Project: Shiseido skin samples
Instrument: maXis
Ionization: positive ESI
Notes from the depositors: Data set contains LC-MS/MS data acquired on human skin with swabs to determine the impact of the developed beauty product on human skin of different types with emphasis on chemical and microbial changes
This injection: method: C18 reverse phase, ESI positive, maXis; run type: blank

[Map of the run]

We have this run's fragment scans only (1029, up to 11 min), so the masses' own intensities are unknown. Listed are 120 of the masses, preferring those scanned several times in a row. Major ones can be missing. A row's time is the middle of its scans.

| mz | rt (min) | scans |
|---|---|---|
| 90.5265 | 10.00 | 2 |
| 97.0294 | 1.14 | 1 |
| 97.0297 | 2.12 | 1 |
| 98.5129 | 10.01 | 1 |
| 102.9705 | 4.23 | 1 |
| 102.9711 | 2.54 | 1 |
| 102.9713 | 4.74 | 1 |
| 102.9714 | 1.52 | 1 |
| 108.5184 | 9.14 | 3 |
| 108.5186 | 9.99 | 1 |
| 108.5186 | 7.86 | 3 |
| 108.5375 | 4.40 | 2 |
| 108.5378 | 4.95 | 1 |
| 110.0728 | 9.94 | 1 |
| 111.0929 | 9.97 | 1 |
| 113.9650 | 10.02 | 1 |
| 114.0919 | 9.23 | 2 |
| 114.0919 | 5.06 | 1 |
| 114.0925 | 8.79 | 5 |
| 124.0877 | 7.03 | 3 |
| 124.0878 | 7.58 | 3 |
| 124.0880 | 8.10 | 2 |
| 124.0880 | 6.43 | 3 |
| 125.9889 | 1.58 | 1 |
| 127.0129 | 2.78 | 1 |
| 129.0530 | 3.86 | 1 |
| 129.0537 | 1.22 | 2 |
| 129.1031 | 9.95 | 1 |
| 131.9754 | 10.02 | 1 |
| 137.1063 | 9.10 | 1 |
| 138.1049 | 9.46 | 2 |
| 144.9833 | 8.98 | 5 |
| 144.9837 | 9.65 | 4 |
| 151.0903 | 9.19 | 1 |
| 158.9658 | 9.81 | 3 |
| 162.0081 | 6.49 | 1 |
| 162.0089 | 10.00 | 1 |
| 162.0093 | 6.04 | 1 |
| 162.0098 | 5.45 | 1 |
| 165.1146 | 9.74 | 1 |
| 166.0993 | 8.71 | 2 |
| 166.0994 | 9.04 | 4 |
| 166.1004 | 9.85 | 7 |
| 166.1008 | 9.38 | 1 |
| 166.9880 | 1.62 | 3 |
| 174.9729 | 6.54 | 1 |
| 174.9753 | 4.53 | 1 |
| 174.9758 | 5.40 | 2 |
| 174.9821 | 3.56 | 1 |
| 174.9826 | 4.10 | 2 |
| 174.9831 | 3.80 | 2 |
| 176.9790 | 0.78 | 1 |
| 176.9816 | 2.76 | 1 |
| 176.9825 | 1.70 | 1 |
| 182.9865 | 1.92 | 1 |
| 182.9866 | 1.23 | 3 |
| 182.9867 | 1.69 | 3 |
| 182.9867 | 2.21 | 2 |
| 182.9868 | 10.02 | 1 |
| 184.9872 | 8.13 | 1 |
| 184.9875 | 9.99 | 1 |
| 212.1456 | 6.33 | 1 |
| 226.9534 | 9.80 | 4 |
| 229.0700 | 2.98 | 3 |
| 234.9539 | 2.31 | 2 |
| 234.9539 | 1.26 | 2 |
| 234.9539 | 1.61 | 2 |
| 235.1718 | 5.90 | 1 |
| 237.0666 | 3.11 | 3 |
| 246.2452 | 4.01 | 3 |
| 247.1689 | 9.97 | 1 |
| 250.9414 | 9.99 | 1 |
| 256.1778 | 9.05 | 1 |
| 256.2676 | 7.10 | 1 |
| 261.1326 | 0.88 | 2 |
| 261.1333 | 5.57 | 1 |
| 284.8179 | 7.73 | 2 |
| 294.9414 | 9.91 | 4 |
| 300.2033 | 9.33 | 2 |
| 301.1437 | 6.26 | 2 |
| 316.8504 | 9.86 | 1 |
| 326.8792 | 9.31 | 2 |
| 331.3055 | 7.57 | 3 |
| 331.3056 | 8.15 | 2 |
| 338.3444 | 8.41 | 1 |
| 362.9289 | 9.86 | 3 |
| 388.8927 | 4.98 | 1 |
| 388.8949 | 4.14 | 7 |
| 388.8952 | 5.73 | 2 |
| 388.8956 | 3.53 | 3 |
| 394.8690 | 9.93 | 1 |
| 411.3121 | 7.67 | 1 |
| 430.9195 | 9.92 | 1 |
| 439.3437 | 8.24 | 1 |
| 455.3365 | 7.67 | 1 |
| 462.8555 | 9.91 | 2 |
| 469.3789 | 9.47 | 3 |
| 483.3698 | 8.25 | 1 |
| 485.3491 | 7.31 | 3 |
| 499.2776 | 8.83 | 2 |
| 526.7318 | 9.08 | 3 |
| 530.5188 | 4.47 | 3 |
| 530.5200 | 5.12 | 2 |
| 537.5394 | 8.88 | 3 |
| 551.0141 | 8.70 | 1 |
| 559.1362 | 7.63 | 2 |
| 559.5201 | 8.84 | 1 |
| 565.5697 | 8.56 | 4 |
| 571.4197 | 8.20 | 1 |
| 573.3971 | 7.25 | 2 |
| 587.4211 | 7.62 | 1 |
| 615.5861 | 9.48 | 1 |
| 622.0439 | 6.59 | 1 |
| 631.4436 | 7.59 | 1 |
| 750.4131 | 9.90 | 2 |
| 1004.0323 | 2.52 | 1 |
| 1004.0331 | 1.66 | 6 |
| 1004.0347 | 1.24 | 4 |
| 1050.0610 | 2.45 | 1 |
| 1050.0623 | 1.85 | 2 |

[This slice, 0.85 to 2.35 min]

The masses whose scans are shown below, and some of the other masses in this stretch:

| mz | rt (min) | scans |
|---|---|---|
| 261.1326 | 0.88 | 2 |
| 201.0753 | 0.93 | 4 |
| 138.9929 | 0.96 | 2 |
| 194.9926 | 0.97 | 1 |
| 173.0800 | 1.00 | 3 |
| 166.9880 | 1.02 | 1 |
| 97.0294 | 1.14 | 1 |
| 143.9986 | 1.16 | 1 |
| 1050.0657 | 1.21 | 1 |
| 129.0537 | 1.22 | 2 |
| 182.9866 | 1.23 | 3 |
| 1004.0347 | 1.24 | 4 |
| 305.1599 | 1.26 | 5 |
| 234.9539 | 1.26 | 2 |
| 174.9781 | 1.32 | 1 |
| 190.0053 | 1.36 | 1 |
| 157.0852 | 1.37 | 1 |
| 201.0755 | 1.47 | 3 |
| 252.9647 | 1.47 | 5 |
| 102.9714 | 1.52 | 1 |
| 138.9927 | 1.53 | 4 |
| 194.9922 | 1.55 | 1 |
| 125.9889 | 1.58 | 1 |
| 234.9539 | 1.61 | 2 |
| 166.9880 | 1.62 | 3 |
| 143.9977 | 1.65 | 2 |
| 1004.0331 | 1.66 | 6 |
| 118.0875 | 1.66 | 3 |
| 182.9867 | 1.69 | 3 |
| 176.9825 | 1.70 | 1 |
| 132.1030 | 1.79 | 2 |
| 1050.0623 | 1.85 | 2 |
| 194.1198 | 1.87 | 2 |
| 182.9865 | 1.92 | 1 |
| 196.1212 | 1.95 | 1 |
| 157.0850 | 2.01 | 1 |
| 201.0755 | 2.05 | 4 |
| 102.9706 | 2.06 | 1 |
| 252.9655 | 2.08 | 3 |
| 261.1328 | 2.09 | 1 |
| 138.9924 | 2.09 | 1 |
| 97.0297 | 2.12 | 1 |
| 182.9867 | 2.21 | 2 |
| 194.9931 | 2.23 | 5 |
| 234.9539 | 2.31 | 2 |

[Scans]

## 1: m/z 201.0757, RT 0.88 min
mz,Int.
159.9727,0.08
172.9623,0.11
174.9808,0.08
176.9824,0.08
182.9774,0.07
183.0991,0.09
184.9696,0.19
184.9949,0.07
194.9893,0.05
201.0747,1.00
Likely inorganic or metal-containing ion. A better scan would help confirm this.

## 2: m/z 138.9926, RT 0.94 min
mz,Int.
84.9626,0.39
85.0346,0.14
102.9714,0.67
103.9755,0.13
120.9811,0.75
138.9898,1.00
Probably not a sample metabolite as such: calcium adduct ion, CaCH7O5+.

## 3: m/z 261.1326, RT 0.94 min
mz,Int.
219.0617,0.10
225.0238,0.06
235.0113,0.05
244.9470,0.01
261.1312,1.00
Best ion formula, uncertain: C10H22NaO6+. Another ion of the same compound would help confirm this.

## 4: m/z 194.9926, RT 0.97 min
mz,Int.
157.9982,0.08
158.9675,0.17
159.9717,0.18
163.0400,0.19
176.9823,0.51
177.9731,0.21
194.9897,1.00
Best ion formula, uncertain: C6H4NaO6+. A better scan would help confirm this.

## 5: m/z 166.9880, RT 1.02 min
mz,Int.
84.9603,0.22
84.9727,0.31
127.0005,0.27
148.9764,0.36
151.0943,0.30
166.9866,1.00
Likely inorganic or metal-containing ion. A better scan would help confirm this.

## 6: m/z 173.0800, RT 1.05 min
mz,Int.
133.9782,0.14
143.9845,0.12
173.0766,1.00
Best ion formula, uncertain: C6H14NaO4+. Another ion of the same compound would help confirm this.

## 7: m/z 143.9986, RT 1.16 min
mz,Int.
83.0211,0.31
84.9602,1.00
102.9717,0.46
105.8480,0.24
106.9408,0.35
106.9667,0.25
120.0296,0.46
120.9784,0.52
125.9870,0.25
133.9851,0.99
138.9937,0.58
Likely inorganic or metal-containing ion.

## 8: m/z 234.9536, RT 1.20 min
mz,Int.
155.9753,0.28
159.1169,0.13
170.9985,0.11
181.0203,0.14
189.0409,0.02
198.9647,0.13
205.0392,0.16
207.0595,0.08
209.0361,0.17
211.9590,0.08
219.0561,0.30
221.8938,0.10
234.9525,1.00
Likely inorganic or metal-containing ion. A better scan would help confirm this.

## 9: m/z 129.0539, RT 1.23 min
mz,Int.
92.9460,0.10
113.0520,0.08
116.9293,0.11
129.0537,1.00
Best ion formula, uncertain: C6H9O3+. A better scan would help confirm this.

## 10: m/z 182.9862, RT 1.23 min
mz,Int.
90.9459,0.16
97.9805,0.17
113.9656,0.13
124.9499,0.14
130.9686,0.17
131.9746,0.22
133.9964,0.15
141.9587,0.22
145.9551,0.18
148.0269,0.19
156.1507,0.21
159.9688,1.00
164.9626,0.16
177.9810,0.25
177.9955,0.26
Best ion formula, uncertain: C9H4NaOS+. A better scan would help confirm this. Much of the strong signal is not assigned to this ion.

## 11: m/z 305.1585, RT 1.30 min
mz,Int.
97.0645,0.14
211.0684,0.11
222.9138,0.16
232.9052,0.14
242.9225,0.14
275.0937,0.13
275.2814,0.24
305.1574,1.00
Best ion formula, uncertain: C12H26NaO7+. Another ion of the same compound would help confirm this.

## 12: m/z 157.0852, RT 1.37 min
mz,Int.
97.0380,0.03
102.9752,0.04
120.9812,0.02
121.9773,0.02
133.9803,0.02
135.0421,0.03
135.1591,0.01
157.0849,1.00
Best ion formula, uncertain: C6H14NaO3+. A better scan would help confirm this.

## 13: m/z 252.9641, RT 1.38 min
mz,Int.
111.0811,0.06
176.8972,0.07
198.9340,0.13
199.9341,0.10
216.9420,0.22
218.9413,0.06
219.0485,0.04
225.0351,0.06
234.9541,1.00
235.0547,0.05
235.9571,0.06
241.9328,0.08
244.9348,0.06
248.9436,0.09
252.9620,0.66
Likely inorganic or metal-containing ion.

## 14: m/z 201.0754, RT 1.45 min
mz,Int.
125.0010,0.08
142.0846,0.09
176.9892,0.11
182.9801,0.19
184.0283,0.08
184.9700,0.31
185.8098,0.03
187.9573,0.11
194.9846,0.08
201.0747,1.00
Likely inorganic or metal-containing ion. A better scan would help confirm this.

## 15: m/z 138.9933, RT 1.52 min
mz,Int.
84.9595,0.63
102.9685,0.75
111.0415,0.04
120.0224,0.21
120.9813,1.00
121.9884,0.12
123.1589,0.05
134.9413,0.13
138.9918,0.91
Probably not a sample metabolite as such: calcium adduct ion, CaCH7O5+.

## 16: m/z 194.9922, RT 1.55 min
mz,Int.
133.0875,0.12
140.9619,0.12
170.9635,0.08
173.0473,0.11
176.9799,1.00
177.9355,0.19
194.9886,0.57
The ion is C6H4NaO6+. A better scan would help confirm this.
Ranked candidates for C6H4O6 [M+Na]+:
Tetrahydroxyquinone, O=C1C(O)=C(O)C(=O)C(O)=C1O, p=0.12
3,5-dihydroxy-4-oxo-4H-pyran-2-carboxylic acid, O=C(O)c1occ(O)c(=O)c1O, p=0.08
none of these, p=0.80

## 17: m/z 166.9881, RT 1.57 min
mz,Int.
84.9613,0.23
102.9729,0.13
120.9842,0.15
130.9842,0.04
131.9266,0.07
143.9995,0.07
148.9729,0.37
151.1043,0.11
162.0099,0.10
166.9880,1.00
Likely inorganic or metal-containing ion.

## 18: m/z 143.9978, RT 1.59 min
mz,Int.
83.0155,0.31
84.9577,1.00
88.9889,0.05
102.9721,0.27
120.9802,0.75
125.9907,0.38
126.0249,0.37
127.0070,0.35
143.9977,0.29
Likely inorganic or metal-containing ion. A better scan would help confirm this.

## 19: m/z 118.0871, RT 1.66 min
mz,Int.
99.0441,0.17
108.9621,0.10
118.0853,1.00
Best ion formula, uncertain: C5H12NO2+. A better scan would help confirm this.

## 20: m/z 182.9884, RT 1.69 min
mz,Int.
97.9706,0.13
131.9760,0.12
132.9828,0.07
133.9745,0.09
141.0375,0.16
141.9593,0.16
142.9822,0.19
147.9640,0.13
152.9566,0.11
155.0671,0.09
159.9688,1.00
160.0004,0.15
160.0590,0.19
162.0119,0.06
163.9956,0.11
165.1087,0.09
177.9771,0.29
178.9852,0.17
Likely inorganic or metal-containing ion. A better scan would help confirm this.

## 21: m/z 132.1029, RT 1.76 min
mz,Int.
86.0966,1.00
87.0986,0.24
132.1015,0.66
C6H14NO2+; most likely C6H13NO2 as [M+H]+. No structure assigned. Class: Carboxylic acids and derivatives. A better scan would help confirm this.
Annotated peaks:
86.0966 = C5H12N+ (CH2O2 lost)
132.1015 = C6H14NO2+ (precursor)
Ranked candidates for C6H13NO2 [M+H]+:
Isoleucine, CCC(C)C(N)C(=O)O, p=0.22
Leucine, CC(C)CC(N)C(=O)O, p=0.03
none of these, p=0.75

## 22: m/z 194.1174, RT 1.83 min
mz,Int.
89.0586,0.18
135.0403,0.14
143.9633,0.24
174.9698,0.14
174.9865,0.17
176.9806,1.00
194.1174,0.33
The ion is C11H16NO2+. A better scan would help confirm this. Much of the strong signal is not assigned to this ion.

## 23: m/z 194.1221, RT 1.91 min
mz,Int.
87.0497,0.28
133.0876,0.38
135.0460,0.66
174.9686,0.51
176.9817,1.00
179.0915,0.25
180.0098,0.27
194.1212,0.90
Likely inorganic or metal-containing ion. A better scan would help confirm this.

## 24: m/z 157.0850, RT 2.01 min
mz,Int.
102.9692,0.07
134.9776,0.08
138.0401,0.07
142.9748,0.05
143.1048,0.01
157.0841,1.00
Best ion formula, uncertain: C8H13O3+. A better scan would help confirm this.

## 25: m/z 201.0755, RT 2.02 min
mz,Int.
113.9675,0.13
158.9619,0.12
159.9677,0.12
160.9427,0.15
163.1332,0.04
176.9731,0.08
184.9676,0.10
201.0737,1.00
Likely inorganic or metal-containing ion. A better scan would help confirm this.

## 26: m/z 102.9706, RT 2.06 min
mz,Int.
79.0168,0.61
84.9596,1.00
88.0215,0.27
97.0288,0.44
Likely inorganic or metal-containing ion. A better scan would help confirm this.

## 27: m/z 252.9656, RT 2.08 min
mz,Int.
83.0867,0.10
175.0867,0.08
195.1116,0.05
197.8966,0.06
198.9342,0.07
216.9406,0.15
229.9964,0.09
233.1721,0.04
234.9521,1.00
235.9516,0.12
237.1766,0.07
Likely inorganic or metal-containing ion.

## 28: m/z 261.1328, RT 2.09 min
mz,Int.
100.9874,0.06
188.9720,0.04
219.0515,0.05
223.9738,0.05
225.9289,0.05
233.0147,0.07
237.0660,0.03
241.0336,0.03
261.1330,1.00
Best ion formula, uncertain: C10H22NaO6+. Another ion of the same compound would help confirm this.

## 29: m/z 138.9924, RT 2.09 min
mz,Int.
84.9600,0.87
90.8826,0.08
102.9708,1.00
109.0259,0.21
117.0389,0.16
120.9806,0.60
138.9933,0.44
Probably not a sample metabolite as such: calcium adduct ion, CaCH7O5+.

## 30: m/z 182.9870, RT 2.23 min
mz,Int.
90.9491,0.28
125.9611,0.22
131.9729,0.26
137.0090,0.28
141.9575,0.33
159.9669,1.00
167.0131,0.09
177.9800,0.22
Likely inorganic or metal-containing ion.

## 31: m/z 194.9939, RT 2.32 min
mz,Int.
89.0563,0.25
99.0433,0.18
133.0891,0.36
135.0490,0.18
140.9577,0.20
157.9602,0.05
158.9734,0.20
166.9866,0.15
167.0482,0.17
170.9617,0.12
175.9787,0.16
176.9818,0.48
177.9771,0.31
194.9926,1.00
Likely inorganic or metal-containing ion. A better scan would help confirm this.

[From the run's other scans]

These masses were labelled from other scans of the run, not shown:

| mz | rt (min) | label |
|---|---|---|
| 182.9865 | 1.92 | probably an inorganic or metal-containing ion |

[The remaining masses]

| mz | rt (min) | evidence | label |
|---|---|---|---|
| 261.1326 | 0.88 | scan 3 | tentatively C10H22NaO6+ |
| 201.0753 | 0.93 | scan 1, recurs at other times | probably an inorganic or metal-containing ion (perhaps background, or a peak's tail) |
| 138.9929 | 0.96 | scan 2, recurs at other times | probably a calcium adduct ion (perhaps background, or a peak's tail) |
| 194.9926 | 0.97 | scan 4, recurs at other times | tentatively C6H4NaO6+ (perhaps background, or a peak's tail) |
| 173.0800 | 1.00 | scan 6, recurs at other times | tentatively C6H14NaO4+ (perhaps background, or a peak's tail) |
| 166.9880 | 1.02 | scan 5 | probably an inorganic or metal-containing ion |
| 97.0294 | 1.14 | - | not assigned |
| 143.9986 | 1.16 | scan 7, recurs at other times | probably an inorganic or metal-containing ion (perhaps background, or a peak's tail) |
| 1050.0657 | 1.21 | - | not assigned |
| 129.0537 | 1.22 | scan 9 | tentatively C6H9O3+ |
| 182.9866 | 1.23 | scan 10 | tentatively C9H4NaOS+ (the spectrum may be mixed) |
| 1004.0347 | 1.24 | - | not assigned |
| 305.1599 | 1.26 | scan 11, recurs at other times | tentatively C12H26NaO7+ (perhaps background, or a peak's tail) |
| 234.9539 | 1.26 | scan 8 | probably an inorganic or metal-containing ion |
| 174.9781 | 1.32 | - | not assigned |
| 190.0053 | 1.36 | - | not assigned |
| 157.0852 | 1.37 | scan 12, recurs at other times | tentatively C6H14NaO3+ (perhaps background, or a peak's tail) |
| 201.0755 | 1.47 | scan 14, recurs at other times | probably an inorganic or metal-containing ion (perhaps background, or a peak's tail) |
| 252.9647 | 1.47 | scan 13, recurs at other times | probably an inorganic or metal-containing ion (perhaps background, or a peak's tail) |
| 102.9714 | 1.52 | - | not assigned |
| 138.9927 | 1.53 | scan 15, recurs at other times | probably a calcium adduct ion (perhaps background, or a peak's tail) |
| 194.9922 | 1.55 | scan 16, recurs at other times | probably C6H4NaO6+ (perhaps background, or a peak's tail) |
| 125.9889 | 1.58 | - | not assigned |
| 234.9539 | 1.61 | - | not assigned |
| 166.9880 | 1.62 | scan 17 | probably an inorganic or metal-containing ion |
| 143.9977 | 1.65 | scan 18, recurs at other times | probably an inorganic or metal-containing ion (perhaps background, or a peak's tail) |
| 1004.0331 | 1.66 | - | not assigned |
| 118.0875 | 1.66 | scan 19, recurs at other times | tentatively C5H12NO2+ (perhaps background, or a peak's tail) |
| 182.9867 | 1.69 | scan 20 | probably an inorganic or metal-containing ion |
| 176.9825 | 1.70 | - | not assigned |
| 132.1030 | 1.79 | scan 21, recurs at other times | probably C6H13NO2 [M+H]+ (perhaps background, or a peak's tail) |
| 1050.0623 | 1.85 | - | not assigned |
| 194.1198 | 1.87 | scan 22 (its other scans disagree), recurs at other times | probably C11H16NO2+ (the spectrum may be mixed) (perhaps background, or a peak's tail) |
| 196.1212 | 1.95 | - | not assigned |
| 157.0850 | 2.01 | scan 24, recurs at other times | tentatively C8H13O3+ (perhaps background, or a peak's tail) |
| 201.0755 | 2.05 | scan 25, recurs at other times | probably an inorganic or metal-containing ion (perhaps background, or a peak's tail) |
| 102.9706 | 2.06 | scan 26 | probably an inorganic or metal-containing ion |
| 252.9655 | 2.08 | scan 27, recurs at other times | probably an inorganic or metal-containing ion (perhaps background, or a peak's tail) |
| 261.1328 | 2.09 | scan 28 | tentatively C10H22NaO6+ |
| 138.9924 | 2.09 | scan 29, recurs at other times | probably a calcium adduct ion (perhaps background, or a peak's tail) |
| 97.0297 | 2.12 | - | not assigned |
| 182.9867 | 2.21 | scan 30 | probably an inorganic or metal-containing ion |
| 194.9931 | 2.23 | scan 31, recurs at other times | probably an inorganic or metal-containing ion (perhaps background, or a peak's tail) |
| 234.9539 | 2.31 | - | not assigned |